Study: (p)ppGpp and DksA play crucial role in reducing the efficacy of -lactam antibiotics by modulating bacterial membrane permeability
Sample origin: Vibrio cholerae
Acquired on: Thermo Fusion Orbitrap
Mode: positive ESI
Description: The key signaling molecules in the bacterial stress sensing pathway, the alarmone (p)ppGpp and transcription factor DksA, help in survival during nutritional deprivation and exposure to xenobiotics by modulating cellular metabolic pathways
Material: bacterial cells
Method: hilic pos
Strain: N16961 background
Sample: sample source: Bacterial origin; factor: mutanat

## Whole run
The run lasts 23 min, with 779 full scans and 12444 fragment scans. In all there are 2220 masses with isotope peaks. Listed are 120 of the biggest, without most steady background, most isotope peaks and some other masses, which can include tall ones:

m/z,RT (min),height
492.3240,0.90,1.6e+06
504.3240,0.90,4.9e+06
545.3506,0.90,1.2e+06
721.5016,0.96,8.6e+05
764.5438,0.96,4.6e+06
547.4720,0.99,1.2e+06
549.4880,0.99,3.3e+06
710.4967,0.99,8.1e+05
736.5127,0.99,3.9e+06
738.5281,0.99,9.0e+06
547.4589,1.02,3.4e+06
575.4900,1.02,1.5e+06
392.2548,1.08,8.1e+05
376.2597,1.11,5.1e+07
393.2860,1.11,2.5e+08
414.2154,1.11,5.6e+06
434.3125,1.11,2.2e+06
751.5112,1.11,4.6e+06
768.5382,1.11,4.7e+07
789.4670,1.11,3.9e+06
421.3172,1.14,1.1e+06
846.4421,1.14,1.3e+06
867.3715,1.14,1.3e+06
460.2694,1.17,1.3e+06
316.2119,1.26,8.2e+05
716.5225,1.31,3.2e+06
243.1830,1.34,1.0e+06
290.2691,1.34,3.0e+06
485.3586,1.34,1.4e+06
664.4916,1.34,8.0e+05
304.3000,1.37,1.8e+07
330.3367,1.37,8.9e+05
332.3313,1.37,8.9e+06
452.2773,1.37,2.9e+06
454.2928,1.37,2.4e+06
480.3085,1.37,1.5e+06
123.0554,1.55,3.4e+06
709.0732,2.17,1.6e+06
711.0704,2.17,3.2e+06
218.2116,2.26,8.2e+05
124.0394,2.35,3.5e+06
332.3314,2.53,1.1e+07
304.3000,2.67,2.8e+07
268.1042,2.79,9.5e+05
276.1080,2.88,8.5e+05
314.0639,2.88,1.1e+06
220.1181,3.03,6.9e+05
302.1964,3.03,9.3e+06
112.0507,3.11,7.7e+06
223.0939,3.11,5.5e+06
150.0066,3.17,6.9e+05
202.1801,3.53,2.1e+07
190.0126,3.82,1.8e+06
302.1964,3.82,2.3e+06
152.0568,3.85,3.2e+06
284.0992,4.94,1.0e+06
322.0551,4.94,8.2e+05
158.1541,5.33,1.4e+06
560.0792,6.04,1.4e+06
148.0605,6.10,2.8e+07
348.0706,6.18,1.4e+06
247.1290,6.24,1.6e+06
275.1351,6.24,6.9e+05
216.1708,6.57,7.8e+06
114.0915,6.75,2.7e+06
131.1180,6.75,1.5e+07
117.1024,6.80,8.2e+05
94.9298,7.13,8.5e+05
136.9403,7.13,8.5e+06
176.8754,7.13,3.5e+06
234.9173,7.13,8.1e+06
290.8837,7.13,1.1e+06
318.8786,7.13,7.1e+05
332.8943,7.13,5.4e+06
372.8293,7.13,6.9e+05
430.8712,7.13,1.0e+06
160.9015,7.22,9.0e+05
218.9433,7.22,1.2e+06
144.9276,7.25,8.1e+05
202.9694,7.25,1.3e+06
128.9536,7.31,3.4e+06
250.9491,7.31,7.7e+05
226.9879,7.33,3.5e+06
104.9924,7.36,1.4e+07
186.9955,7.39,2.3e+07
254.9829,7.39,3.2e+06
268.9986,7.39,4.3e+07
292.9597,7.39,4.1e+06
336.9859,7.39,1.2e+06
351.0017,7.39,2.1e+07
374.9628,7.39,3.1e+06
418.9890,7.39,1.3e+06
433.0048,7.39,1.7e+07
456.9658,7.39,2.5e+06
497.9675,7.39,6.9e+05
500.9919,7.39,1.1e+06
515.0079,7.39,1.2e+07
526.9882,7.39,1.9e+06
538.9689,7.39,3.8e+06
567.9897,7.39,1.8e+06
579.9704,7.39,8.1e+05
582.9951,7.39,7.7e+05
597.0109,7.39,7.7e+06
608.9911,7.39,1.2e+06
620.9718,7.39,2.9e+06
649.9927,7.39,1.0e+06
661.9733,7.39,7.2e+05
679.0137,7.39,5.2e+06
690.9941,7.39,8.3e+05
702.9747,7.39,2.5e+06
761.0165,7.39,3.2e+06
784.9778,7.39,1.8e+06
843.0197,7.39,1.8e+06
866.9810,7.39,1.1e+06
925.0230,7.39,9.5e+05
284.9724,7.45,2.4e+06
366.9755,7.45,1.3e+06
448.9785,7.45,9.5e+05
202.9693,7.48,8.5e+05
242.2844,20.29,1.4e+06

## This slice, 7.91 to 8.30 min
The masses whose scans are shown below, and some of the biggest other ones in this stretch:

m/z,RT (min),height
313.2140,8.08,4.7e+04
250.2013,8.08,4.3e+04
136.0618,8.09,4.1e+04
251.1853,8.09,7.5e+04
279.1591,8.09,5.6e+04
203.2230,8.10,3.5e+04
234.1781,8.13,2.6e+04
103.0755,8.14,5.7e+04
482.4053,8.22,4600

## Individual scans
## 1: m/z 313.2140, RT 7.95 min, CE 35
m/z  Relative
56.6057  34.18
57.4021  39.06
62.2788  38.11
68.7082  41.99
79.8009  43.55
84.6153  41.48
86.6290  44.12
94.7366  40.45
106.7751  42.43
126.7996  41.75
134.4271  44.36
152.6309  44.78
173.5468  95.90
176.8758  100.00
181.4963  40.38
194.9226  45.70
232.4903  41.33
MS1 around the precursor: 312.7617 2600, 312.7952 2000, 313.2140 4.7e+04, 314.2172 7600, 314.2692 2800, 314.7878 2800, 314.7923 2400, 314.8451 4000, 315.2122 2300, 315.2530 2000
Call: Composition C16H34KO3+; not identified further. Another ion of the same compound would help confirm this. Some main peaks are unassigned, so the spectrum may be mixed.

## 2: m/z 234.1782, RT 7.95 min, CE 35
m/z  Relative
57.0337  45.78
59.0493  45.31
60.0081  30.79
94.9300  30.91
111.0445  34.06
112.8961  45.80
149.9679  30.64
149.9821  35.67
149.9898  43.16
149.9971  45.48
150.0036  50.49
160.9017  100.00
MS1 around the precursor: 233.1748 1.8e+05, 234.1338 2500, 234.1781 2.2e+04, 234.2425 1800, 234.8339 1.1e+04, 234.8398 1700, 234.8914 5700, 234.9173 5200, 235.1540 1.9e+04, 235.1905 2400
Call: Tentative composition C12H25O4+. The selected precursor is its M+1 isotope peak. The spectrum may be mixed.

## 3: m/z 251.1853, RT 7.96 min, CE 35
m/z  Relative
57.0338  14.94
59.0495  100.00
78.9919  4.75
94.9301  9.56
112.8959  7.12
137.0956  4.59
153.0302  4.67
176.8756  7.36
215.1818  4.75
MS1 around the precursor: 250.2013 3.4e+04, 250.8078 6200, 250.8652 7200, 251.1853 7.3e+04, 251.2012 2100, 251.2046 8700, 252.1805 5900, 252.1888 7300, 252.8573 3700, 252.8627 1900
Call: C12H27O5+; most likely C12H26O5 as [M+H]+. No structure assigned. Estimated probability 0.90. Likely class: Organooxygen compounds. This scan alone may not settle the call.
Candidates for C12H26O5 [M+H]+, with the chance of each: Tetrapropylene glycol, CC(O)COC(C)COC(C)COC(C)CO: 36%; CC(O)COC(C)COCC(C)OCC(C)O: 5%; 3-[3-[3-(3-hydroxypropoxy)propoxy]propoxy]propan-1-ol, OCCCOCCCOCCCOCCCO: 5%; none of these: 54%
Fragment ions: m/z 59.0495 C3H7O+ (C9H20O4 lost); m/z 57.0338 C3H5O+

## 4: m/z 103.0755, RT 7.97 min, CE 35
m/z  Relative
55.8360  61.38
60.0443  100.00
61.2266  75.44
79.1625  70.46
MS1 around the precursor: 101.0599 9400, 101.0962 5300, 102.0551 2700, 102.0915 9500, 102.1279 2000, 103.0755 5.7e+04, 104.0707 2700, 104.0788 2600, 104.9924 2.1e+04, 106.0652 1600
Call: Composition C5H11O2+; not identified further. This scan alone may not settle the call. Some main peaks are unassigned, so the spectrum may be mixed.

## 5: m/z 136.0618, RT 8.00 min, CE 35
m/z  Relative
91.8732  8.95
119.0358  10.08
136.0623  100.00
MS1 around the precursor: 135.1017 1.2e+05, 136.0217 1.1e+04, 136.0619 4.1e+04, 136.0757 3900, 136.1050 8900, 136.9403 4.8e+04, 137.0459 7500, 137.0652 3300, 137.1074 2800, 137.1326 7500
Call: Composition C5H6N5+; not identified further. This scan alone may not settle the call. Estimated probability 0.98.
Fragment ions: m/z 136.0623 C5H6N5+ precursor; m/z 119.0358 C5H3N4+ (NH3 lost)

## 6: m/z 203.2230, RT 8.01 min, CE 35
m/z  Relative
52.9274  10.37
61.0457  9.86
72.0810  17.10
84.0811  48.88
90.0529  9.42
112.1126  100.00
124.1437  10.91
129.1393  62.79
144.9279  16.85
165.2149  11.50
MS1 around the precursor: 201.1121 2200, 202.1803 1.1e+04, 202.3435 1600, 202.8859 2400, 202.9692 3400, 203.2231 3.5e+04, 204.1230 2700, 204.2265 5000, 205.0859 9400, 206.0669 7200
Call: Composition C10H27N4+; not identified further. This scan alone may not settle the call. Some main peaks are unassigned, so the spectrum may be mixed.

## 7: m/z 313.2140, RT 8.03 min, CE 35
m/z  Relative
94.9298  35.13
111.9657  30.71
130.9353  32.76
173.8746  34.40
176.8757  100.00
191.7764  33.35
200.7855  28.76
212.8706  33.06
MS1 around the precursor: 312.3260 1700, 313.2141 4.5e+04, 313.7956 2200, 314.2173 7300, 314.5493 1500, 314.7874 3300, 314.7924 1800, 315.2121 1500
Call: Composition C16H34KO3+; not identified further. Another ion of the same compound would help confirm this. Some main peaks are unassigned, so the spectrum may be mixed.

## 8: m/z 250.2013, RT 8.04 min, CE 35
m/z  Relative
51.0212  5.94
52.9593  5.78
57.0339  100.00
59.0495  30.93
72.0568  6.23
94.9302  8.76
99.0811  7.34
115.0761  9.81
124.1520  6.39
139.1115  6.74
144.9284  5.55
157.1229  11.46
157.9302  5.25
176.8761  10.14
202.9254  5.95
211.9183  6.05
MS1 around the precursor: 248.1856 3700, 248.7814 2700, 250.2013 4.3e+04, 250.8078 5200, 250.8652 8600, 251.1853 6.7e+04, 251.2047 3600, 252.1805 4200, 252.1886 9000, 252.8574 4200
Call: Tentative composition C12H28NO4+. Estimated probability 0.67.
Candidates for C12H24O4 [M+NH4]+, with the chance of each: C=CCOCC(C)OCC(C)OCC(C)O: 31%; 2-[2-(2-prop-2-enoxypropoxy)propoxy]propan-1-ol, C=CCOC(C)COC(C)COC(C)CO: 5%; none of these: 64%
Fragment ions: m/z 157.1229 C9H17O2+; m/z 139.1115 C9H15O+; m/z 115.0761 C6H11O2+; m/z 99.0811 C6H11O+; m/z 59.0495 C3H7O+ (C9H21NO3 lost); m/z 57.0339 C3H5O+

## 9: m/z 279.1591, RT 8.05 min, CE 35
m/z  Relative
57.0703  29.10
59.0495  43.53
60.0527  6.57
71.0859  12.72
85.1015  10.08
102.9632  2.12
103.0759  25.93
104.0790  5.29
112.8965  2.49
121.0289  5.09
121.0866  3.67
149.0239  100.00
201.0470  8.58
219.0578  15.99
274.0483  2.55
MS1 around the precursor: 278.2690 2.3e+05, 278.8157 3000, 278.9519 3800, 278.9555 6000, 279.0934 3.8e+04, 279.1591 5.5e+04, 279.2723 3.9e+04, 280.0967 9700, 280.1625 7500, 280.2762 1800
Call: C16H23O4+; most likely C16H22O4 as [M+H]+. No structure assigned. Estimated probability 0.81. Likely class: Benzene and substituted derivatives. The spectrum may be mixed.
Fragment ions: m/z 149.0239 C8H5O3+ (C8H18O lost); m/z 121.0289 C7H5O2+ (C9H18O2 lost); m/z 103.0759 C5H11O2+ (C11H12O2 lost); m/z 85.1015 C6H13+ (C10H10O4 lost); m/z 71.0859 C5H11+; m/z 59.0495 C3H7O+; m/z 57.0703 C4H9+

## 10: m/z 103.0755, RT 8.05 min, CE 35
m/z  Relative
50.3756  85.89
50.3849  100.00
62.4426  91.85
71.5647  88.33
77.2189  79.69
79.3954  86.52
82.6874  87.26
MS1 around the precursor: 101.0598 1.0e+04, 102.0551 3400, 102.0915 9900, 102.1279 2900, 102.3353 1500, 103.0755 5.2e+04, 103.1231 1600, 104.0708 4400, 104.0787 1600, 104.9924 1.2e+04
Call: Composition C5H11O2+; not identified further. This scan alone may not settle the call. Some main peaks are unassigned, so the spectrum may be mixed.

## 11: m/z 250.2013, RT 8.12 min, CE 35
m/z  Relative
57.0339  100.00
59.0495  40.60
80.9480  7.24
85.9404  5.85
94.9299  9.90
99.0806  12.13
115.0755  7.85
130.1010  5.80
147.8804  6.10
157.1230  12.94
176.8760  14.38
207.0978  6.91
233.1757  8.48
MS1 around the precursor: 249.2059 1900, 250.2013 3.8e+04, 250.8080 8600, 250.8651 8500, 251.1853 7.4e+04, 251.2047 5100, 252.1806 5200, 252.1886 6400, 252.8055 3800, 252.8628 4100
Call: Tentative composition C12H28NO4+. Estimated probability 0.67.
Candidates for C12H24O4 [M+NH4]+, with the chance of each: C=CCOCC(C)OCC(C)OCC(C)O: 31%; 2-[2-(2-prop-2-enoxypropoxy)propoxy]propan-1-ol, C=CCOC(C)COC(C)COC(C)CO: 5%; none of these: 64%
Fragment ions: m/z 233.1757 C12H25O4+ (NH3 lost); m/z 157.1230 C9H17O2+; m/z 115.0755 C6H11O2+; m/z 99.0806 C6H11O+; m/z 59.0495 C3H7O+ (C9H21NO3 lost); m/z 57.0339 C3H5O+

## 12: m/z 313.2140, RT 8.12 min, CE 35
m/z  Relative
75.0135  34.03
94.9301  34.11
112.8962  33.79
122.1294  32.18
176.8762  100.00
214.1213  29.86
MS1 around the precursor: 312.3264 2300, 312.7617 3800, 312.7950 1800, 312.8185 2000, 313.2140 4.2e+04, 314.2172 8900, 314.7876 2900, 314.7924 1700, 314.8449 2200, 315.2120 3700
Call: Tentative composition C16H34KO3+. Another ion of the same compound would help confirm this. Some main peaks are unassigned, so the spectrum may be mixed.

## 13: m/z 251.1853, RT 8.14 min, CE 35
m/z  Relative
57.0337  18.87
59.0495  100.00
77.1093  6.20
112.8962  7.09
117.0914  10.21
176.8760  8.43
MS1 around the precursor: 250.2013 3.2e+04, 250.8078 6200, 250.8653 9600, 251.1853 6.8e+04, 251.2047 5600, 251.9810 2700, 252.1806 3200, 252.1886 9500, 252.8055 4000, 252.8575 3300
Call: Tentatively Tetrapropylene glycol, CC(O)COC(C)COC(C)COC(C)CO (C12H26O5, [M+H]+). Estimated probability 0.53. Likely class: Organooxygen compounds.
Candidates for C12H26O5 [M+H]+, with the chance of each: Tetrapropylene glycol, CC(O)COC(C)COC(C)COC(C)CO: 53%; CC(O)COC(C)COCC(C)OCC(C)O: 6%; 1-[2-[2-(2-hydroxypropoxy)propoxy]propoxy]propan-2-ol, CC(O)COCC(C)OCC(C)OCC(C)O: 5%; CC(O)COCC(C)OC(C)COCC(C)O: 5%; 3-[3-[3-(3-hydroxypropoxy)propoxy]propoxy]propan-1-ol, OCCCOCCCOCCCOCCCO: 5%; none of these: 26%
Fragment ions: m/z 117.0914 C6H13O2+ (C6H14O3 lost); m/z 59.0495 C3H7O+ (C9H20O4 lost); m/z 57.0337 C3H5O+

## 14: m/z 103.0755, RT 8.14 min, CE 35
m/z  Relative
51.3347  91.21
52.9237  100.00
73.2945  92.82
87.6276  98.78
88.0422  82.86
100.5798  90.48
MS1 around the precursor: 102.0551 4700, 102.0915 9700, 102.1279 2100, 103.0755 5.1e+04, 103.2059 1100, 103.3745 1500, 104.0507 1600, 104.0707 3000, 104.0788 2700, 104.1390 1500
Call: Composition C5H11O2+; not identified further. This scan alone may not settle the call. Some main peaks are unassigned, so the spectrum may be mixed.

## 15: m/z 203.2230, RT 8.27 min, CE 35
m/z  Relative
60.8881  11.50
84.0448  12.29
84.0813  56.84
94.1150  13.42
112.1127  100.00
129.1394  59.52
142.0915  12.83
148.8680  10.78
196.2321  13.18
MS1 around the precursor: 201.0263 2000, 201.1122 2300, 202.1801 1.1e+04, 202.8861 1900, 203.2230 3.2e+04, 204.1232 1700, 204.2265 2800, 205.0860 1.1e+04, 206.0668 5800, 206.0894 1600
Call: Composition C10H27N4+; not identified further. Some main peaks are unassigned, so the spectrum may be mixed.

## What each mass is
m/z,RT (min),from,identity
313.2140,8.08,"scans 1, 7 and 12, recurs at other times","probably C16H34KO3+ (the spectrum may be mixed) (perhaps background, or a peak's tail)"
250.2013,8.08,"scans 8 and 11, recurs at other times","tentatively C12H28NO4+ (perhaps background, or a peak's tail)"
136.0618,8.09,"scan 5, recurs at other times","probably C5H6N5+ (perhaps background, or a peak's tail)"
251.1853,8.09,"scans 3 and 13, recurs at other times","tentatively Tetrapropylene glycol, C12H26O5 [M+H]+, usually a lab contaminant (perhaps background, or a peak's tail)"
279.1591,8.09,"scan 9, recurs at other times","probably C16H22O4 [M+H]+ (the spectrum may be mixed) (perhaps background, or a peak's tail)"
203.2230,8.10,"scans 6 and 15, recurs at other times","probably C10H27N4+ (the spectrum may be mixed) (perhaps background, or a peak's tail)"
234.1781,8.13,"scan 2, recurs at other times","perhaps an isotope peak of C12H25O4+ (perhaps background, or a peak's tail)"
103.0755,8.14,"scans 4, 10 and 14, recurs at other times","probably C5H11O2+ (the spectrum may be mixed) (perhaps background, or a peak's tail)"
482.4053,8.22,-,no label